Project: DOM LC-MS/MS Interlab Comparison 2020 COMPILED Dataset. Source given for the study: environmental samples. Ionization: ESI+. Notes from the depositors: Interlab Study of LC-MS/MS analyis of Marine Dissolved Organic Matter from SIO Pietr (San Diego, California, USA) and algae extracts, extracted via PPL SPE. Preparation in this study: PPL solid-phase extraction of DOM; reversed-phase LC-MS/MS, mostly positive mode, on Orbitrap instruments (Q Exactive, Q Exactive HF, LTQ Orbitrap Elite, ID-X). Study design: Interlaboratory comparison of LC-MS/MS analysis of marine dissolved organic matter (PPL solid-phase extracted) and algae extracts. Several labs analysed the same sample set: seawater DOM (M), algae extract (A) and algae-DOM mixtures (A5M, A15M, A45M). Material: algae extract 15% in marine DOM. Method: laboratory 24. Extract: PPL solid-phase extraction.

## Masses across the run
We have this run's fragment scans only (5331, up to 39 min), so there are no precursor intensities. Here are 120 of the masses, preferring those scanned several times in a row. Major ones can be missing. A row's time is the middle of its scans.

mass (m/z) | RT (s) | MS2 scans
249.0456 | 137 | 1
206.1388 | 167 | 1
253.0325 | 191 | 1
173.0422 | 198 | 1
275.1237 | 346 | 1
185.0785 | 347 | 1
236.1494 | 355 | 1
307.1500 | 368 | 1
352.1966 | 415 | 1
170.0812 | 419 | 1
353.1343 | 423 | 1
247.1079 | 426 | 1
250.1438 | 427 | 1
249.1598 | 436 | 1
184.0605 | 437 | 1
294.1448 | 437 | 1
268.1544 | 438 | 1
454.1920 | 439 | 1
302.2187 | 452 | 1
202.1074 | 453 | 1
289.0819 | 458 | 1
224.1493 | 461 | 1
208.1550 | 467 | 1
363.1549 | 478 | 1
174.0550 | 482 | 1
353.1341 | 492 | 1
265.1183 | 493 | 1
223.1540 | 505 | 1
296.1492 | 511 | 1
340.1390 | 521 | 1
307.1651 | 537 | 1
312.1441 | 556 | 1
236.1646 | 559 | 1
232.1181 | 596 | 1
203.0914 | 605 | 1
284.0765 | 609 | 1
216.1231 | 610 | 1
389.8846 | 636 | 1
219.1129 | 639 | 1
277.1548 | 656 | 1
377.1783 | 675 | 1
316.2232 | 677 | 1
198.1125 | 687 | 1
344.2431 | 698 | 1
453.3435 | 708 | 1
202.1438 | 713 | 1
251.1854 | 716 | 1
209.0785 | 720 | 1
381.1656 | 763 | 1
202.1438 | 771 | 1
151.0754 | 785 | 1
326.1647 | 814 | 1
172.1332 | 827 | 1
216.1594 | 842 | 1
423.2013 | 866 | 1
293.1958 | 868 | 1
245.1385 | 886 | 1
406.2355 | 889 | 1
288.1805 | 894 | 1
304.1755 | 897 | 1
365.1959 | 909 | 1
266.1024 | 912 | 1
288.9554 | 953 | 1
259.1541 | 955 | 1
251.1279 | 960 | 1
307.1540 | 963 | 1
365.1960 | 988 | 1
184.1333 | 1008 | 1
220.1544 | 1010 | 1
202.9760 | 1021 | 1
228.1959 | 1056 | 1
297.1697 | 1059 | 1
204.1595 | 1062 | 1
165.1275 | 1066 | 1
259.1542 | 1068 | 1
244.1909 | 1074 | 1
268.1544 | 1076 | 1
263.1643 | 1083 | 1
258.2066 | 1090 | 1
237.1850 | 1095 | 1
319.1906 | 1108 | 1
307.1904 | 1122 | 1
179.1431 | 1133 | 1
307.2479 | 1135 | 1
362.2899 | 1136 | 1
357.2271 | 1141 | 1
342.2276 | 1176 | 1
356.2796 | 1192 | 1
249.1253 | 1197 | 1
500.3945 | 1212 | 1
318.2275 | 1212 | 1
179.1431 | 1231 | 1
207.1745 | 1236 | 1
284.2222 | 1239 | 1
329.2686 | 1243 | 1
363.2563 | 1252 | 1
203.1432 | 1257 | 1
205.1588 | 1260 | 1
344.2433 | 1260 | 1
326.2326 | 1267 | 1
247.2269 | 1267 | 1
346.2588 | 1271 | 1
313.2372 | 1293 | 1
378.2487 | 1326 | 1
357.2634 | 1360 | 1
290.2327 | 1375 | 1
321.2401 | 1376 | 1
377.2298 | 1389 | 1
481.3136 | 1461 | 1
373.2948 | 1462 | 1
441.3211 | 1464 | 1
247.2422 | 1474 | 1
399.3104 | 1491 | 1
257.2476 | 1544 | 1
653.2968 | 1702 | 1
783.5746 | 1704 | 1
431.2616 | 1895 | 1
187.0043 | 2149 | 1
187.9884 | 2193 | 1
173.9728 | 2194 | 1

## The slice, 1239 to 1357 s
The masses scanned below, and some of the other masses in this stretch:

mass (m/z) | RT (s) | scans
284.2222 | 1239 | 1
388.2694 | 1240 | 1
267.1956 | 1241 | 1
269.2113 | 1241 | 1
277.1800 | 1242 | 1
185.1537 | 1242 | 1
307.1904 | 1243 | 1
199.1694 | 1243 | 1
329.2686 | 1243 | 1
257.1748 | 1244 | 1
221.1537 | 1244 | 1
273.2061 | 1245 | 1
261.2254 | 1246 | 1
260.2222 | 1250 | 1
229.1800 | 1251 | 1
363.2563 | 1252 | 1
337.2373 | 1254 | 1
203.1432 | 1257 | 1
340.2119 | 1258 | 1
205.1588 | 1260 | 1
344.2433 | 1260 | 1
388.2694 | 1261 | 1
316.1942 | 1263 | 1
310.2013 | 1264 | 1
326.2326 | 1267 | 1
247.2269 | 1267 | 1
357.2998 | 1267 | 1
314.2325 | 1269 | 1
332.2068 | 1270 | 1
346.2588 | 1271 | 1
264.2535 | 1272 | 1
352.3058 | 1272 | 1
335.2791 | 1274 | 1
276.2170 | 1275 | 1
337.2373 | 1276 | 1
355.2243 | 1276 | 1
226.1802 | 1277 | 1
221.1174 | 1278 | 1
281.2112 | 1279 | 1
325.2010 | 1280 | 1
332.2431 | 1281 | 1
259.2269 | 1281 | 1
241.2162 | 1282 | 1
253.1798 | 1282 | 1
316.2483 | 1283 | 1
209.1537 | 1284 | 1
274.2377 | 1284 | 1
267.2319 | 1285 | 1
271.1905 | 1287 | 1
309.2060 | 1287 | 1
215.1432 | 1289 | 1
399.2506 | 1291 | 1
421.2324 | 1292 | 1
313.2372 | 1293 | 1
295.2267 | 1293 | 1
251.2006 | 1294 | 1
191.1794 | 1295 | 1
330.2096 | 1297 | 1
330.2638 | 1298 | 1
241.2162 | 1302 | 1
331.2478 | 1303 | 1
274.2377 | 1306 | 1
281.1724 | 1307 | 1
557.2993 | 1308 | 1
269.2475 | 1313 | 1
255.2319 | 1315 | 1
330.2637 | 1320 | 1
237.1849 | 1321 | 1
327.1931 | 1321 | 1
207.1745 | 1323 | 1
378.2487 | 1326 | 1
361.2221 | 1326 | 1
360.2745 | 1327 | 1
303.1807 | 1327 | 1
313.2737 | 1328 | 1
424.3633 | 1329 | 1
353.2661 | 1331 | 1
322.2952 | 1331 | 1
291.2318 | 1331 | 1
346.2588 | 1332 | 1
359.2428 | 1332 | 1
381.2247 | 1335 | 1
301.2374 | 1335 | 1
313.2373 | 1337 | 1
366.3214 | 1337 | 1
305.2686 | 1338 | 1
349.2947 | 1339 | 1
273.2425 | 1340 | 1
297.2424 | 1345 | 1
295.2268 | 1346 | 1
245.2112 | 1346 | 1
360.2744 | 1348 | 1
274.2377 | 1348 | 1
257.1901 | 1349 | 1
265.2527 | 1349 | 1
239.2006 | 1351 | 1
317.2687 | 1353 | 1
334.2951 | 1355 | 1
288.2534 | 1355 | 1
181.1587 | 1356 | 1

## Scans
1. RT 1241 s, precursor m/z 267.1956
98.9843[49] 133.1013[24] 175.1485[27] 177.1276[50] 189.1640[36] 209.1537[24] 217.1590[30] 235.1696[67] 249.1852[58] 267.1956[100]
Ion formula C16H27O3+; adduct and structure open. (p = 1.00).
Annotated peaks: 133.1013 C10H13+ | 175.1485 C13H19+ | 177.1276 C12H17O+ | 189.1640 C14H21+ | 209.1537 C13H21O2+ | 217.1590 C15H21O+ | 235.1696 C15H23O2+ | 249.1852 C16H25O2+ | 267.1956 C16H27O3+ precursor

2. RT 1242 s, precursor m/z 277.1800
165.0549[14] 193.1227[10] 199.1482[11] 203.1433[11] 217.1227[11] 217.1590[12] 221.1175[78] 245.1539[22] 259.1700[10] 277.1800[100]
Ion formula C17H25O3+; adduct and structure open. (p = 0.98).
Annotated peaks: 165.0549 C9H9O3+ | 193.1227 C12H17O2+ | 199.1482 C15H19+ | 203.1433 C14H19O+ | 217.1227 C14H17O2+ | 217.1590 C15H21O+ | 221.1175 C13H17O3+ | 245.1539 C16H21O2+ | 259.1700 C17H23O2+ | 277.1800 C17H25O3+ precursor

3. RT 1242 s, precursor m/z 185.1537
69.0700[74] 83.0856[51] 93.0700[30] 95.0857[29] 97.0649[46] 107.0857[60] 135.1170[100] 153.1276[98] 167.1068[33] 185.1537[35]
Ion C11H21O2+, likely [M+H]+ of C11H20O2; structure open. (p = 0.90).
Annotated peaks: 69.0700 C5H9+ | 83.0856 C6H11+ | 93.0700 C7H9+ | 95.0857 C7H11+ | 97.0649 C6H9O+ | 107.0857 C8H11+ | 135.1170 C10H15+ | 153.1276 C10H17O+ | 185.1537 C11H21O2+ precursor

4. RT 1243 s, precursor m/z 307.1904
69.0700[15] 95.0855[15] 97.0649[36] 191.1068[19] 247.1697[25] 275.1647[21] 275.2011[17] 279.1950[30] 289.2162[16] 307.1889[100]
Ion formula C18H27O4+; adduct and structure open. (p = 0.99).
Annotated peaks: 69.0700 C5H9+ | 95.0855 C7H11+ | 97.0649 C6H9O+ | 191.1068 C12H15O2+ | 247.1697 C16H23O2+ | 275.1647 C17H23O3+ | 279.1950 C17H27O3+ | 307.1889 C18H27O4+ precursor

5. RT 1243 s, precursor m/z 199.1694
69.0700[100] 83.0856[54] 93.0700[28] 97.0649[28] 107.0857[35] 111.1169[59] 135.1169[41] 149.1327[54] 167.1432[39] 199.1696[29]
Ion C12H23O2+, likely [M+H]+ of C12H22O2; structure open. (p = 0.84).
Annotated peaks: 69.0700 C5H9+ | 83.0856 C6H11+ | 93.0700 C7H9+ | 97.0649 C6H9O+ | 107.0857 C8H11+ | 111.1169 C8H15+ | 135.1169 C10H15+ | 149.1327 C11H17+ | 167.1432 C11H19O+ | 199.1696 C12H23O2+ precursor

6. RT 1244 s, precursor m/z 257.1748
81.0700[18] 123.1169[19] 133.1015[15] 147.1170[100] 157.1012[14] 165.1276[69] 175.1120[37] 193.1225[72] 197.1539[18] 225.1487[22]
Ion C14H25O4+, likely [M+H]+ of C14H24O4; structure open. (p = 0.92).
Annotated peaks: 81.0700 C6H9+ | 123.1169 C9H15+ | 133.1015 C10H13+ | 147.1170 C11H15+ | 157.1012 C12H13+ | 165.1276 C11H17O+ | 175.1120 C12H15O+ | 193.1225 C12H17O2+ | 197.1539 C12H21O2+ | 225.1487 C13H21O3+
Structure candidates for C14H24O4 [M+H]+, most likely first: dimethyl (E)-dodec-2-enedioate, COC(=O)C=CCCCCCCCCC(=O)OC, p=17% | dimethyl (E)-5,6-dimethyldec-5-enedioate, COC(=O)CCCC(C)=C(C)CCCC(=O)OC, p=5% | dimethyl 6-methylideneundecanedioate, C=C(CCCCC(=O)OC)CCCCC(=O)OC, p=3% | something else, p=75%

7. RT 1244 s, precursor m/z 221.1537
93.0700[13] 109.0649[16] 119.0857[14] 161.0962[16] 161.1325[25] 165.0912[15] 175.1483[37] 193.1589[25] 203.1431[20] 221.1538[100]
Ion formula C14H21O2+; adduct and structure open. (p = 1.00).
Annotated peaks: 93.0700 C7H9+ | 109.0649 C7H9O+ | 119.0857 C9H11+ | 161.0962 C11H13O+ | 161.1325 C12H17+ | 165.0912 C10H13O2+ | 175.1483 C13H19+ | 193.1589 C13H21O+ | 203.1431 C14H19O+ | 221.1538 C14H21O2+ precursor

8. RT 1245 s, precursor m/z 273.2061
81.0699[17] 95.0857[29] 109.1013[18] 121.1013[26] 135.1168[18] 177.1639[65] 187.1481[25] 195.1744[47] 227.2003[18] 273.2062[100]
Ion formula C15H29O4+; adduct and structure open. (p = 1.00).
Annotated peaks: 81.0699 C6H9+ | 95.0857 C7H11+ | 109.1013 C8H13+ | 121.1013 C9H13+ | 135.1168 C10H15+ | 177.1639 C13H21+ | 187.1481 C14H19+ | 195.1744 C13H23O+ | 227.2003 C14H27O2+ | 273.2062 C15H29O4+ precursor

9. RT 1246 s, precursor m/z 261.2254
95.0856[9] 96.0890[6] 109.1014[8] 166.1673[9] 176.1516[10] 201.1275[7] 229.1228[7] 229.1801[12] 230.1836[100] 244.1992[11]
Ion formula C14H30NO3+; adduct and structure open. What was isolated is the M+1 isotope of that ion.

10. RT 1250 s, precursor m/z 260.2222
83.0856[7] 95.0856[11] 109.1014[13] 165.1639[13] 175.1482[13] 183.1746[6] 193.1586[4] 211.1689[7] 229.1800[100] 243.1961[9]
Ion formula C14H30NO3+; adduct and structure open. (p = 1.00).
Annotated peaks: 83.0856 C6H11+ | 95.0856 C7H11+ | 109.1014 C8H13+ | 165.1639 C12H21+ | 175.1482 C13H19+ | 183.1746 C12H23O+ | 193.1586 C13H21O+ | 211.1689 C13H23O2+ | 229.1800 C13H25O3+ | 243.1961 C14H27O3+

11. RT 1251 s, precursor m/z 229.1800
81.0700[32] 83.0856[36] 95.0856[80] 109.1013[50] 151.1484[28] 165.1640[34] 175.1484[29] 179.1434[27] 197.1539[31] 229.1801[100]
Ion formula C13H25O3+; adduct and structure open. (p = 1.00).
Annotated peaks: 81.0700 C6H9+ | 83.0856 C6H11+ | 95.0856 C7H11+ | 109.1013 C8H13+ | 151.1484 C11H19+ | 165.1640 C12H21+ | 175.1484 C13H19+ | 179.1434 C12H19O+ | 197.1539 C12H21O2+ | 229.1801 C13H25O3+ precursor

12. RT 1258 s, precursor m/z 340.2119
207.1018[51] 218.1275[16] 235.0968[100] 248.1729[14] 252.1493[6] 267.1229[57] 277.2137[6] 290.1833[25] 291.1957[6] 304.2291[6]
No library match. Ranked ion formulas (unconfirmed): C18H30NO5+ 0.08.

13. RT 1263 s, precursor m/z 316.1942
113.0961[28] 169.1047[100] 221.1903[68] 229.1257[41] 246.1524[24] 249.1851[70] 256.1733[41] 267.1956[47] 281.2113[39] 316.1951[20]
Ion formula probably C16H30NO3S+. (p = 0.81).
Annotated peaks: 113.0961 C7H13O+ | 169.1047 C10H17S+ | 221.1903 C15H25O+ | 229.1257 C12H21O2S+ | 246.1524 C12H24NO2S+ | 249.1851 C16H25O2+ | 256.1733 C14H26NOS+ | 267.1956 C16H27O3+ | 316.1951 C16H30NO3S+ precursor

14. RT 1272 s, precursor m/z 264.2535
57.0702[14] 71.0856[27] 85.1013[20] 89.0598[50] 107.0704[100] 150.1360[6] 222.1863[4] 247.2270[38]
Ion C14H34NO3+, likely [M+NH4]+ of C14H30O3; structure open. (p = 0.91).
Annotated peaks: 57.0702 C4H9+ | 71.0856 C5H11+ | 85.1013 C6H13+ | 107.0704 C4H11O3+ | 247.2270 C14H31O3+
Structure candidates for C14H30O3 [M+NH4]+, most likely first: 2-(2-decoxyethoxy)ethanol, CCCCCCCCCCOCCOCCO, p=42% | 2-[2-(8-methylnonoxy)ethoxy]ethanol, CC(C)CCCCCCCOCCOCCO, p=5% | 2-[2-(3-methylnonoxy)ethoxy]ethanol, CCCCCCC(C)CCOCCOCCO, p=4% | 2-[2-(7-methylnonoxy)ethoxy]ethanol, CCC(C)CCCCCCOCCOCCO, p=3% | something else, p=46%

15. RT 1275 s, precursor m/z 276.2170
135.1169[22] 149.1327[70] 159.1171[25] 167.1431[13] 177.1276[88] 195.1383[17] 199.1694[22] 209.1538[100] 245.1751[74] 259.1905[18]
Ion C14H30NO4+, likely [M+NH4]+ of C14H26O4; structure open. (p = 0.99). Class: Fatty Acyls.
Annotated peaks: 135.1169 C10H15+ | 149.1327 C11H17+ | 159.1171 C12H15+ | 167.1431 C11H19O+ | 177.1276 C12H17O+ | 195.1383 C12H19O2+ | 199.1694 C12H23O2+ | 209.1538 C13H21O2+ | 245.1751 C13H25O4+ | 259.1905 C14H27O4+

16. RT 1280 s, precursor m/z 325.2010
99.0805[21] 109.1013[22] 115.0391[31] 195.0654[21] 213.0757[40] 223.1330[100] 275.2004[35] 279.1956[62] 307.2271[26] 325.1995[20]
Ion C18H29O5+, likely [M+H]+ of C18H28O5; structure open. (p = 0.83).
Annotated peaks: 99.0805 C6H11O+ | 109.1013 C8H13+ | 115.0391 C5H7O3+ | 195.0654 C10H11O4+ | 213.0757 C10H13O5+ | 223.1330 C13H19O3+ | 279.1956 C17H27O3+ | 325.1995 C18H29O5+ precursor

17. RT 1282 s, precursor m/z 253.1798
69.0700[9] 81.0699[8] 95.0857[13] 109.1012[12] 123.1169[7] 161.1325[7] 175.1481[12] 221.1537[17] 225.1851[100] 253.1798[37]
Ion formula C15H25O3+; adduct and structure open. (p = 1.00).
Annotated peaks: 69.0700 C5H9+ | 81.0699 C6H9+ | 95.0857 C7H11+ | 109.1012 C8H13+ | 123.1169 C9H15+ | 161.1325 C12H17+ | 175.1481 C13H19+ | 221.1537 C14H21O2+ | 225.1851 C14H25O2+ | 253.1798 C15H25O3+ precursor

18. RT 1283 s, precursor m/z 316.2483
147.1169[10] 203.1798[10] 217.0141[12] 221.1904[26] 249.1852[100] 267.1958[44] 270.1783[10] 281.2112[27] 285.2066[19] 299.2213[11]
Ion formula C17H34NO4+; adduct and structure open. (p = 1.00).
Annotated peaks: 147.1169 C11H15+ | 203.1798 C15H23+ | 221.1904 C15H25O+ | 249.1852 C16H25O2+ | 267.1958 C16H27O3+ | 281.2112 C17H29O3+ | 285.2066 C16H29O4+ | 299.2213 C17H31O4+

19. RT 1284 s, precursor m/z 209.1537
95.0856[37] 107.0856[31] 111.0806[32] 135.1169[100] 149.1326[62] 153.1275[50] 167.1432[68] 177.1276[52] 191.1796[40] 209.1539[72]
Ion formula C13H21O2+; adduct and structure open. (p = 1.00).
Annotated peaks: 95.0856 C7H11+ | 107.0856 C8H11+ | 111.0806 C7H11O+ | 135.1169 C10H15+ | 149.1326 C11H17+ | 153.1275 C10H17O+ | 167.1432 C11H19O+ | 177.1276 C12H17O+ | 209.1539 C13H21O2+ precursor

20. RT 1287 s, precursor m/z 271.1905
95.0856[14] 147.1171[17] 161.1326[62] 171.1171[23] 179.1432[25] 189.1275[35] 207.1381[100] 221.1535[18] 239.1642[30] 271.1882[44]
Ion C15H27O4+, likely [M+H]+ of C15H26O4; structure open. (p = 0.95).
Annotated peaks: 95.0856 C7H11+ | 147.1171 C11H15+ | 161.1326 C12H17+ | 171.1171 C13H15+ | 179.1432 C12H19O+ | 189.1275 C13H17O+ | 207.1381 C13H19O2+ | 221.1535 C14H21O2+ | 239.1642 C14H23O3+ | 271.1882 C15H27O4+ precursor

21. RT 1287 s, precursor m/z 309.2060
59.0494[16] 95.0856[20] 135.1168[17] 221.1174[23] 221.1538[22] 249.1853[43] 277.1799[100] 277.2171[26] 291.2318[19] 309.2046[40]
Ion formula C18H29O4+; adduct and structure open. (p = 0.99).
Annotated peaks: 59.0494 C3H7O+ | 95.0856 C7H11+ | 135.1168 C10H15+ | 221.1174 C13H17O3+ | 221.1538 C14H21O2+ | 249.1853 C16H25O2+ | 277.1799 C17H25O3+ | 309.2046 C18H29O4+ precursor

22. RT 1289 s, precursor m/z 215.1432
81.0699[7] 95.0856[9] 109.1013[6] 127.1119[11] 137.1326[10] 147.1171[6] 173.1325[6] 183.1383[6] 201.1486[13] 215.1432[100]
Ion formula C15H19O+; adduct and structure open. (p = 1.00).
Annotated peaks: 81.0699 C6H9+ | 95.0856 C7H11+ | 109.1013 C8H13+ | 127.1119 C8H15O+ | 147.1171 C11H15+ | 173.1325 C13H17+ | 215.1432 C15H19O+ precursor

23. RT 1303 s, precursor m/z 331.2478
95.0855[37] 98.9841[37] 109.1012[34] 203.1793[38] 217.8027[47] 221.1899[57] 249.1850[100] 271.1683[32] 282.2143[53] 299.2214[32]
Ion formula probably C18H35O5+. (p = 0.85).
Annotated peaks: 95.0855 C7H11+ | 109.1012 C8H13+ | 203.1793 C15H23+ | 221.1899 C15H25O+ | 249.1850 C16H25O2+ | 299.2214 C17H31O4+

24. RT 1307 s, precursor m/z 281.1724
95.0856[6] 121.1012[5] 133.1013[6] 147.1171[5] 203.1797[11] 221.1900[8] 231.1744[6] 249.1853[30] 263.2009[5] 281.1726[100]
Ion C14H26NaO4+, likely [M+Na]+ of C14H26O4; structure open.

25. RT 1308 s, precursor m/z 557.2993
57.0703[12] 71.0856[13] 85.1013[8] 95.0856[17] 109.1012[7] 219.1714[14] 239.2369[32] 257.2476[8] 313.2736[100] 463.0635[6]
Ion C25H49O11S+, likely [M+H]+ of C25H48O11S; structure open. (p = 0.91). Class: Glycerolipids.
Annotated peaks: 57.0703 C4H9+ | 71.0856 C5H11+ | 85.1013 C6H13+ | 95.0856 C7H11+ | 109.1012 C8H13+ | 239.2369 C16H31O+ | 257.2476 C16H33O2+ | 313.2736 C19H37O3+

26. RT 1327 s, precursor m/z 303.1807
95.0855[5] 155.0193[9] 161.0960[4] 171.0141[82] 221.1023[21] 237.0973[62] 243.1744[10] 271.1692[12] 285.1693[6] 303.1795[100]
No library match. No confident formula. By mass alone: 95.0855 C7H11+.

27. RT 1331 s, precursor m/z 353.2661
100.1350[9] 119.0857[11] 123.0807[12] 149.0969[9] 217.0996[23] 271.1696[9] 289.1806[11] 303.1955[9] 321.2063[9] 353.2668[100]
Ion formula C19H38NaO4+; adduct and structure open. This ion alone may not settle the call.

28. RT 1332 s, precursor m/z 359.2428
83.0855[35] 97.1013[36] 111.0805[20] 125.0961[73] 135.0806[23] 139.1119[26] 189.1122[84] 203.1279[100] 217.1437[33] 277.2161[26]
Ion C19H35O6+, likely [M+H]+ of C19H34O6; structure open. (p = 0.98). Class: Fatty Acyls.
Annotated peaks: 83.0855 C6H11+ | 97.1013 C7H13+ | 111.0805 C7H11O+ | 125.0961 C8H13O+ | 135.0806 C9H11O+ | 139.1119 C9H15O+ | 189.1122 C9H17O4+ | 203.1279 C10H19O4+ | 217.1437 C11H21O4+ | 277.2161 C18H29O2+

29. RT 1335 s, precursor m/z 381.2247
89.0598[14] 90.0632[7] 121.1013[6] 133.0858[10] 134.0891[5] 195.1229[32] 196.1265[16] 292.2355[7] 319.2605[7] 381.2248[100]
Elutes with scan 28, and the two masses fit one molecule, C19H34O6, as [M+H]+ there and [M+Na]+ here. The ion is then C19H34NaO6+.
Annotated peaks: 89.0598 C4H9O2+ | 121.1013 C9H13+ | 133.0858 C6H13O3+ | 195.1229 C8H19O5+ | 381.2248 C19H34NaO6+ precursor

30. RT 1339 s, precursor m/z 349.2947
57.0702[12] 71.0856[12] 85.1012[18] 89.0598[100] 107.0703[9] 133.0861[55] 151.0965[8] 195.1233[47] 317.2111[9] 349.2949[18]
Ion formula C19H41O5+; adduct and structure open. (p = 1.00).
Annotated peaks: 57.0702 C4H9+ | 71.0856 C5H11+ | 85.1012 C6H13+ | 107.0703 C4H11O3+ | 151.0965 C6H15O4+ | 195.1233 C8H19O5+ | 349.2949 C19H41O5+ precursor

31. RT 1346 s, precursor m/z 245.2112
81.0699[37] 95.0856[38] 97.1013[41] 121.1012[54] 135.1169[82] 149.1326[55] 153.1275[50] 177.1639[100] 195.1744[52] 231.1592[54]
Ion formula C14H29O3+; adduct and structure open. (p = 1.00).
Annotated peaks: 81.0699 C6H9+ | 95.0856 C7H11+ | 97.1013 C7H13+ | 121.1012 C9H13+ | 149.1326 C11H17+ | 177.1639 C13H21+ | 195.1744 C13H23O+

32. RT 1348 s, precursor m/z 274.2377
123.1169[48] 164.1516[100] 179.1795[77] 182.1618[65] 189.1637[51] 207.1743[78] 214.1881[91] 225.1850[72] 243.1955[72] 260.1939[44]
Ion C15H32NO3+, likely [M+NH4]+ of C15H28O3; structure open. (p = 0.95).
Annotated peaks: 123.1169 C9H15+ | 179.1795 C13H23+ | 189.1637 C14H21+ | 207.1743 C14H23O+ | 225.1850 C14H25O2+ | 243.1955 C14H27O3+

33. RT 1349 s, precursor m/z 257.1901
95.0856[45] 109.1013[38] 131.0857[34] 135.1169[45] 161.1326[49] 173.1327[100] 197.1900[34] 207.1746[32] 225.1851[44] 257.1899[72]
Ion formula C18H25O+; adduct and structure open. (p = 1.00).
Annotated peaks: 95.0856 C7H11+ | 109.1013 C8H13+ | 131.0857 C10H11+ | 135.1169 C10H15+ | 161.1326 C12H17+ | 173.1327 C13H17+ | 207.1746 C14H23O+ | 257.1899 C18H25O+ precursor

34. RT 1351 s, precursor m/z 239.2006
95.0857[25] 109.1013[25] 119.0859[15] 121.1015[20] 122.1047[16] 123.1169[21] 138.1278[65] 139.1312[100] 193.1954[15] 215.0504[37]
Ion formula C15H27O2+; adduct and structure open. (p = 0.99).
Annotated peaks: 95.0857 C7H11+ | 109.1013 C8H13+ | 119.0859 C9H11+ | 121.1015 C9H13+ | 123.1169 C9H15+ | 193.1954 C14H25+
Structure candidates for C15H26O2 [M+H]+, most likely first: CC(C)=CCCC(C)C1C=CC(C)(O)C(O)C1, p=10% | Alismoxide, CC(C)C1=CC2C(CCC2(C)O)C(C)(O)CC1, p=4% | something else, p=86%

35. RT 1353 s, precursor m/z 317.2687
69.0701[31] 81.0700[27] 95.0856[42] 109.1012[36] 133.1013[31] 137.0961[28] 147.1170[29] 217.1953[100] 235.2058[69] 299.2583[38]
Ion C18H37O4+, likely [M+H]+ of C18H36O4; structure open. (p = 0.98).
Annotated peaks: 69.0701 C5H9+ | 81.0700 C6H9+ | 95.0856 C7H11+ | 109.1012 C8H13+ | 133.1013 C10H13+ | 137.0961 C9H13O+ | 147.1170 C11H15+ | 217.1953 C16H25+ | 235.2058 C16H27O+ | 299.2583 C18H35O3+

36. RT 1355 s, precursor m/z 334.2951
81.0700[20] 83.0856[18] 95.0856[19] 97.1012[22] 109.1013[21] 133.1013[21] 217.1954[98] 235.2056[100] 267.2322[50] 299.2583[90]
Appears at about the same time as scan 35, and together they fit one molecule, C18H36O4, as [M+H]+ there and [M+NH4]+ here. [M+NH4]+ of C18H36O4; a weak lead is methyl 10-hydroxy-9-methoxyhexadecanoate, CCCCCCC(O)C(CCCCCCCC(=O)OC)OC or something close to it. (p = 0.51).
Annotated peaks: 81.0700 C6H9+ | 83.0856 C6H11+ | 95.0856 C7H11+ | 97.1012 C7H13+ | 109.1013 C8H13+ | 133.1013 C10H13+ | 217.1954 C16H25+ | 235.2056 C16H27O+ | 267.2322 C17H31O2+ | 299.2583 C18H35O3+
Structure candidates for C18H36O4 [M+NH4]+, most likely first: methyl 10-hydroxy-9-methoxyhexadecanoate, CCCCCCC(O)C(CCCCCCCC(=O)OC)OC, p=27% | something else, p=73%

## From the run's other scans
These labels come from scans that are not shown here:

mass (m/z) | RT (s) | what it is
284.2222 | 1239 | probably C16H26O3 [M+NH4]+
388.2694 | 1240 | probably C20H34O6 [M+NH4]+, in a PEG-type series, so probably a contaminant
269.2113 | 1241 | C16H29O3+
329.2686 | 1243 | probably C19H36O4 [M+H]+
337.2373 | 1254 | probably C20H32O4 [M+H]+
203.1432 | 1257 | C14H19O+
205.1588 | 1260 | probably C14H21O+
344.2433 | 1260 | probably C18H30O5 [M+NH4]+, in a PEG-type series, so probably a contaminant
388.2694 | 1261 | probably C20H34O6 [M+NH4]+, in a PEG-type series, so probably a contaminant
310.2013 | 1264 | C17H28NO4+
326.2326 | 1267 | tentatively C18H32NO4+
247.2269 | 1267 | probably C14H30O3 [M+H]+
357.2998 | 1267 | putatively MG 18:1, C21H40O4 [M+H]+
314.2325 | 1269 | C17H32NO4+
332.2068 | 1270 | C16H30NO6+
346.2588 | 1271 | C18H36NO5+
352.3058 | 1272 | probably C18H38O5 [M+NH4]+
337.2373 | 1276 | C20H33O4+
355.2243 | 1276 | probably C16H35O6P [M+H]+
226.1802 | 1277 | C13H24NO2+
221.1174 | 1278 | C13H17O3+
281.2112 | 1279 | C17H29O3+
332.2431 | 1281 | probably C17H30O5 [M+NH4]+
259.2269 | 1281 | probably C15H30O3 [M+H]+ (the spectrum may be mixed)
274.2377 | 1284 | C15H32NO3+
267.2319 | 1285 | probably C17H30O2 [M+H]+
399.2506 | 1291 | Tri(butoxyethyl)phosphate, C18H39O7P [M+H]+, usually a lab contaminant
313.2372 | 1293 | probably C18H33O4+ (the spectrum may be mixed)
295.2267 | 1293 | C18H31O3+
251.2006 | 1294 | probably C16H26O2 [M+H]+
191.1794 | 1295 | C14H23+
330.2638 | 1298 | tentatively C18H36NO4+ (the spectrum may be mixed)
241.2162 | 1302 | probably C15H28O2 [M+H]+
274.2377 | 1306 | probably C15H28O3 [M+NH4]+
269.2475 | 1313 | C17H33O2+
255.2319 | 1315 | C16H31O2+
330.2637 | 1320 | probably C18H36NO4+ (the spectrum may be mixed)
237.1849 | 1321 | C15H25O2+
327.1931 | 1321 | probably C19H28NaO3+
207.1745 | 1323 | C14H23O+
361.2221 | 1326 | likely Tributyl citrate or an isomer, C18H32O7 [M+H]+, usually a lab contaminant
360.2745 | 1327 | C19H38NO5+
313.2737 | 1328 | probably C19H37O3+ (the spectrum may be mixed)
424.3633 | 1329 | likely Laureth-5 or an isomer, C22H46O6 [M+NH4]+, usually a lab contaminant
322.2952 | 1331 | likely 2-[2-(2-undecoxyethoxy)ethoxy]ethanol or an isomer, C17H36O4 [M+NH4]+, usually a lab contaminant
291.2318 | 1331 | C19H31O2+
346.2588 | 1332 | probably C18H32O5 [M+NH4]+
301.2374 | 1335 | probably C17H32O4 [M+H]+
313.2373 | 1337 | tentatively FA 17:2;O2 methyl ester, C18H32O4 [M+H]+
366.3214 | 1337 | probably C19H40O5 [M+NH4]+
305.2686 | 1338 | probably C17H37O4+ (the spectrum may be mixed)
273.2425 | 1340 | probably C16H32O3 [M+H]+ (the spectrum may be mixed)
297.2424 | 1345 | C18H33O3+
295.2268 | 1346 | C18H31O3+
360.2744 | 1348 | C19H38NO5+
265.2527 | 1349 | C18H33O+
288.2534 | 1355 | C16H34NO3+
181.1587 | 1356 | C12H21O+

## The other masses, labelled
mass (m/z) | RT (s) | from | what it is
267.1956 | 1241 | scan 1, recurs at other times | C16H27O3+ (perhaps background, or a peak's tail)
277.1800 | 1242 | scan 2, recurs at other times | C17H25O3+ (perhaps background, or a peak's tail)
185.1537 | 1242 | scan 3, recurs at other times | probably C11H20O2 [M+H]+ (perhaps background, or a peak's tail)
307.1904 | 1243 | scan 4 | C18H27O4+
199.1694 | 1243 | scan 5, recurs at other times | probably C12H22O2 [M+H]+ (perhaps background, or a peak's tail)
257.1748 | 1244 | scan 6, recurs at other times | probably C14H24O4 [M+H]+ (perhaps background, or a peak's tail)
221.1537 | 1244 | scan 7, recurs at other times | C14H21O2+ (perhaps background, or a peak's tail)
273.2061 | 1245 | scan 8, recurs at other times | C15H29O4+ (perhaps background, or a peak's tail)
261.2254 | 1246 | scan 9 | perhaps an isotope peak of C14H30NO3+
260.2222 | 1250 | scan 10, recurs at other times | C14H30NO3+ (perhaps background, or a peak's tail)
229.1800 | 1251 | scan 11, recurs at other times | C13H25O3+ (perhaps background, or a peak's tail)
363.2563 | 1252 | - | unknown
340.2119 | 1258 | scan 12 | unknown
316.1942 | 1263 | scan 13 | tentatively C16H30NO3S+
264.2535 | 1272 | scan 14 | probably C14H30O3 [M+NH4]+
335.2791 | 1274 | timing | probably [M+H]+ of the molecule that gives 352.3058 (C18H38O5)
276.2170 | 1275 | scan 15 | probably C14H26O4 [M+NH4]+
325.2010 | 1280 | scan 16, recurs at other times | probably C18H28O5 [M+H]+ (perhaps background, or a peak's tail)
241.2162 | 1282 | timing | probably [M+H-H2O]+ of the molecule that gives 259.2269 (C15H30O3)
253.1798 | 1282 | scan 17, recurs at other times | C15H25O3+ (perhaps background, or a peak's tail)
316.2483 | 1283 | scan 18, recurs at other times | C17H34NO4+ (perhaps background, or a peak's tail)
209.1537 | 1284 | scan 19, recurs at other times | C13H21O2+ (perhaps background, or a peak's tail)
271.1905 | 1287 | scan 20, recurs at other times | probably C15H26O4 [M+H]+ (perhaps background, or a peak's tail)
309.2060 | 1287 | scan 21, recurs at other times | C18H29O4+ (perhaps background, or a peak's tail)
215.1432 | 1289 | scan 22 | C15H19O+
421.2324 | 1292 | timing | probably [M+Na]+ of the molecule that gives 399.2506 (Tri(butoxyethyl)phosphate), usually a lab contaminant
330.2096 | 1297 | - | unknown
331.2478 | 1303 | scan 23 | tentatively C18H35O5+
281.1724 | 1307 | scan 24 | probably C14H26O4 [M+Na]+
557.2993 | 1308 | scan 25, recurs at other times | probably C25H48O11S [M+H]+ (perhaps background, or a peak's tail)
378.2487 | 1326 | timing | probably [M+NH4]+ of the molecule that gives 361.2221 (likely Tributyl citrate or an isomer), usually a lab contaminant
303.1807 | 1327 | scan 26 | unknown
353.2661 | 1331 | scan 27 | probably C19H38NaO4+
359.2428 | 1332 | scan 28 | probably C19H34O6 [M+H]+
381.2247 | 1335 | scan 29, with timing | probably [M+Na]+ of the molecule that gives 359.2428 (C19H34O6)
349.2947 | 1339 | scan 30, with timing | probably [M+H]+ of the molecule that gives 366.3214 (C19H40O5)
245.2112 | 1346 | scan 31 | C14H29O3+
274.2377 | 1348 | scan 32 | probably C15H28O3 [M+NH4]+
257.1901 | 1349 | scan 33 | C18H25O+
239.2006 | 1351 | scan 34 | C15H27O2+
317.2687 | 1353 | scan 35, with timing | probably [M+H]+ of the molecule that gives 334.2951 (tentatively methyl 10-hydroxy-9-methoxyhexadecanoate or an isomer)
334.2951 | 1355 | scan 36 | tentatively methyl 10-hydroxy-9-methoxyhexadecanoate or an isomer, C18H36O4 [M+NH4]+

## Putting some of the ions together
- At 1272 s, 2 masses probably come from one molecule, C18H38O5: 352.3058 [M+NH4]+ and 335.2791 [M+H]+.
- At 1281 s, 2 masses probably come from one molecule, C15H30O3: 259.2269 [M+H]+ and 241.2162 [M+H-H2O]+.
- At 1291 s, 2 masses probably come from one molecule, Tri(butoxyethyl)phosphate (C18H39O7P), usually a lab contaminant: 399.2506 [M+H]+ and 421.2324 [M+Na]+.
- At 1326 s, 2 masses probably come from one molecule, likely Tributyl citrate or an isomer (C18H32O7), usually a lab contaminant: 361.2221 [M+H]+ and 378.2487 [M+NH4]+.
- At 1332 s, 2 masses probably come from one molecule, C19H34O6: 359.2428 [M+H]+ and 381.2247 [M+Na]+.
- At 1337 s, 2 masses probably come from one molecule, C19H40O5: 366.3214 [M+NH4]+ and 349.2947 [M+H]+.
- At 1355 s, 2 masses probably come from one molecule, tentatively methyl 10-hydroxy-9-methoxyhexadecanoate or an isomer (C18H36O4): 334.2951 [M+NH4]+ and 317.2687 [M+H]+.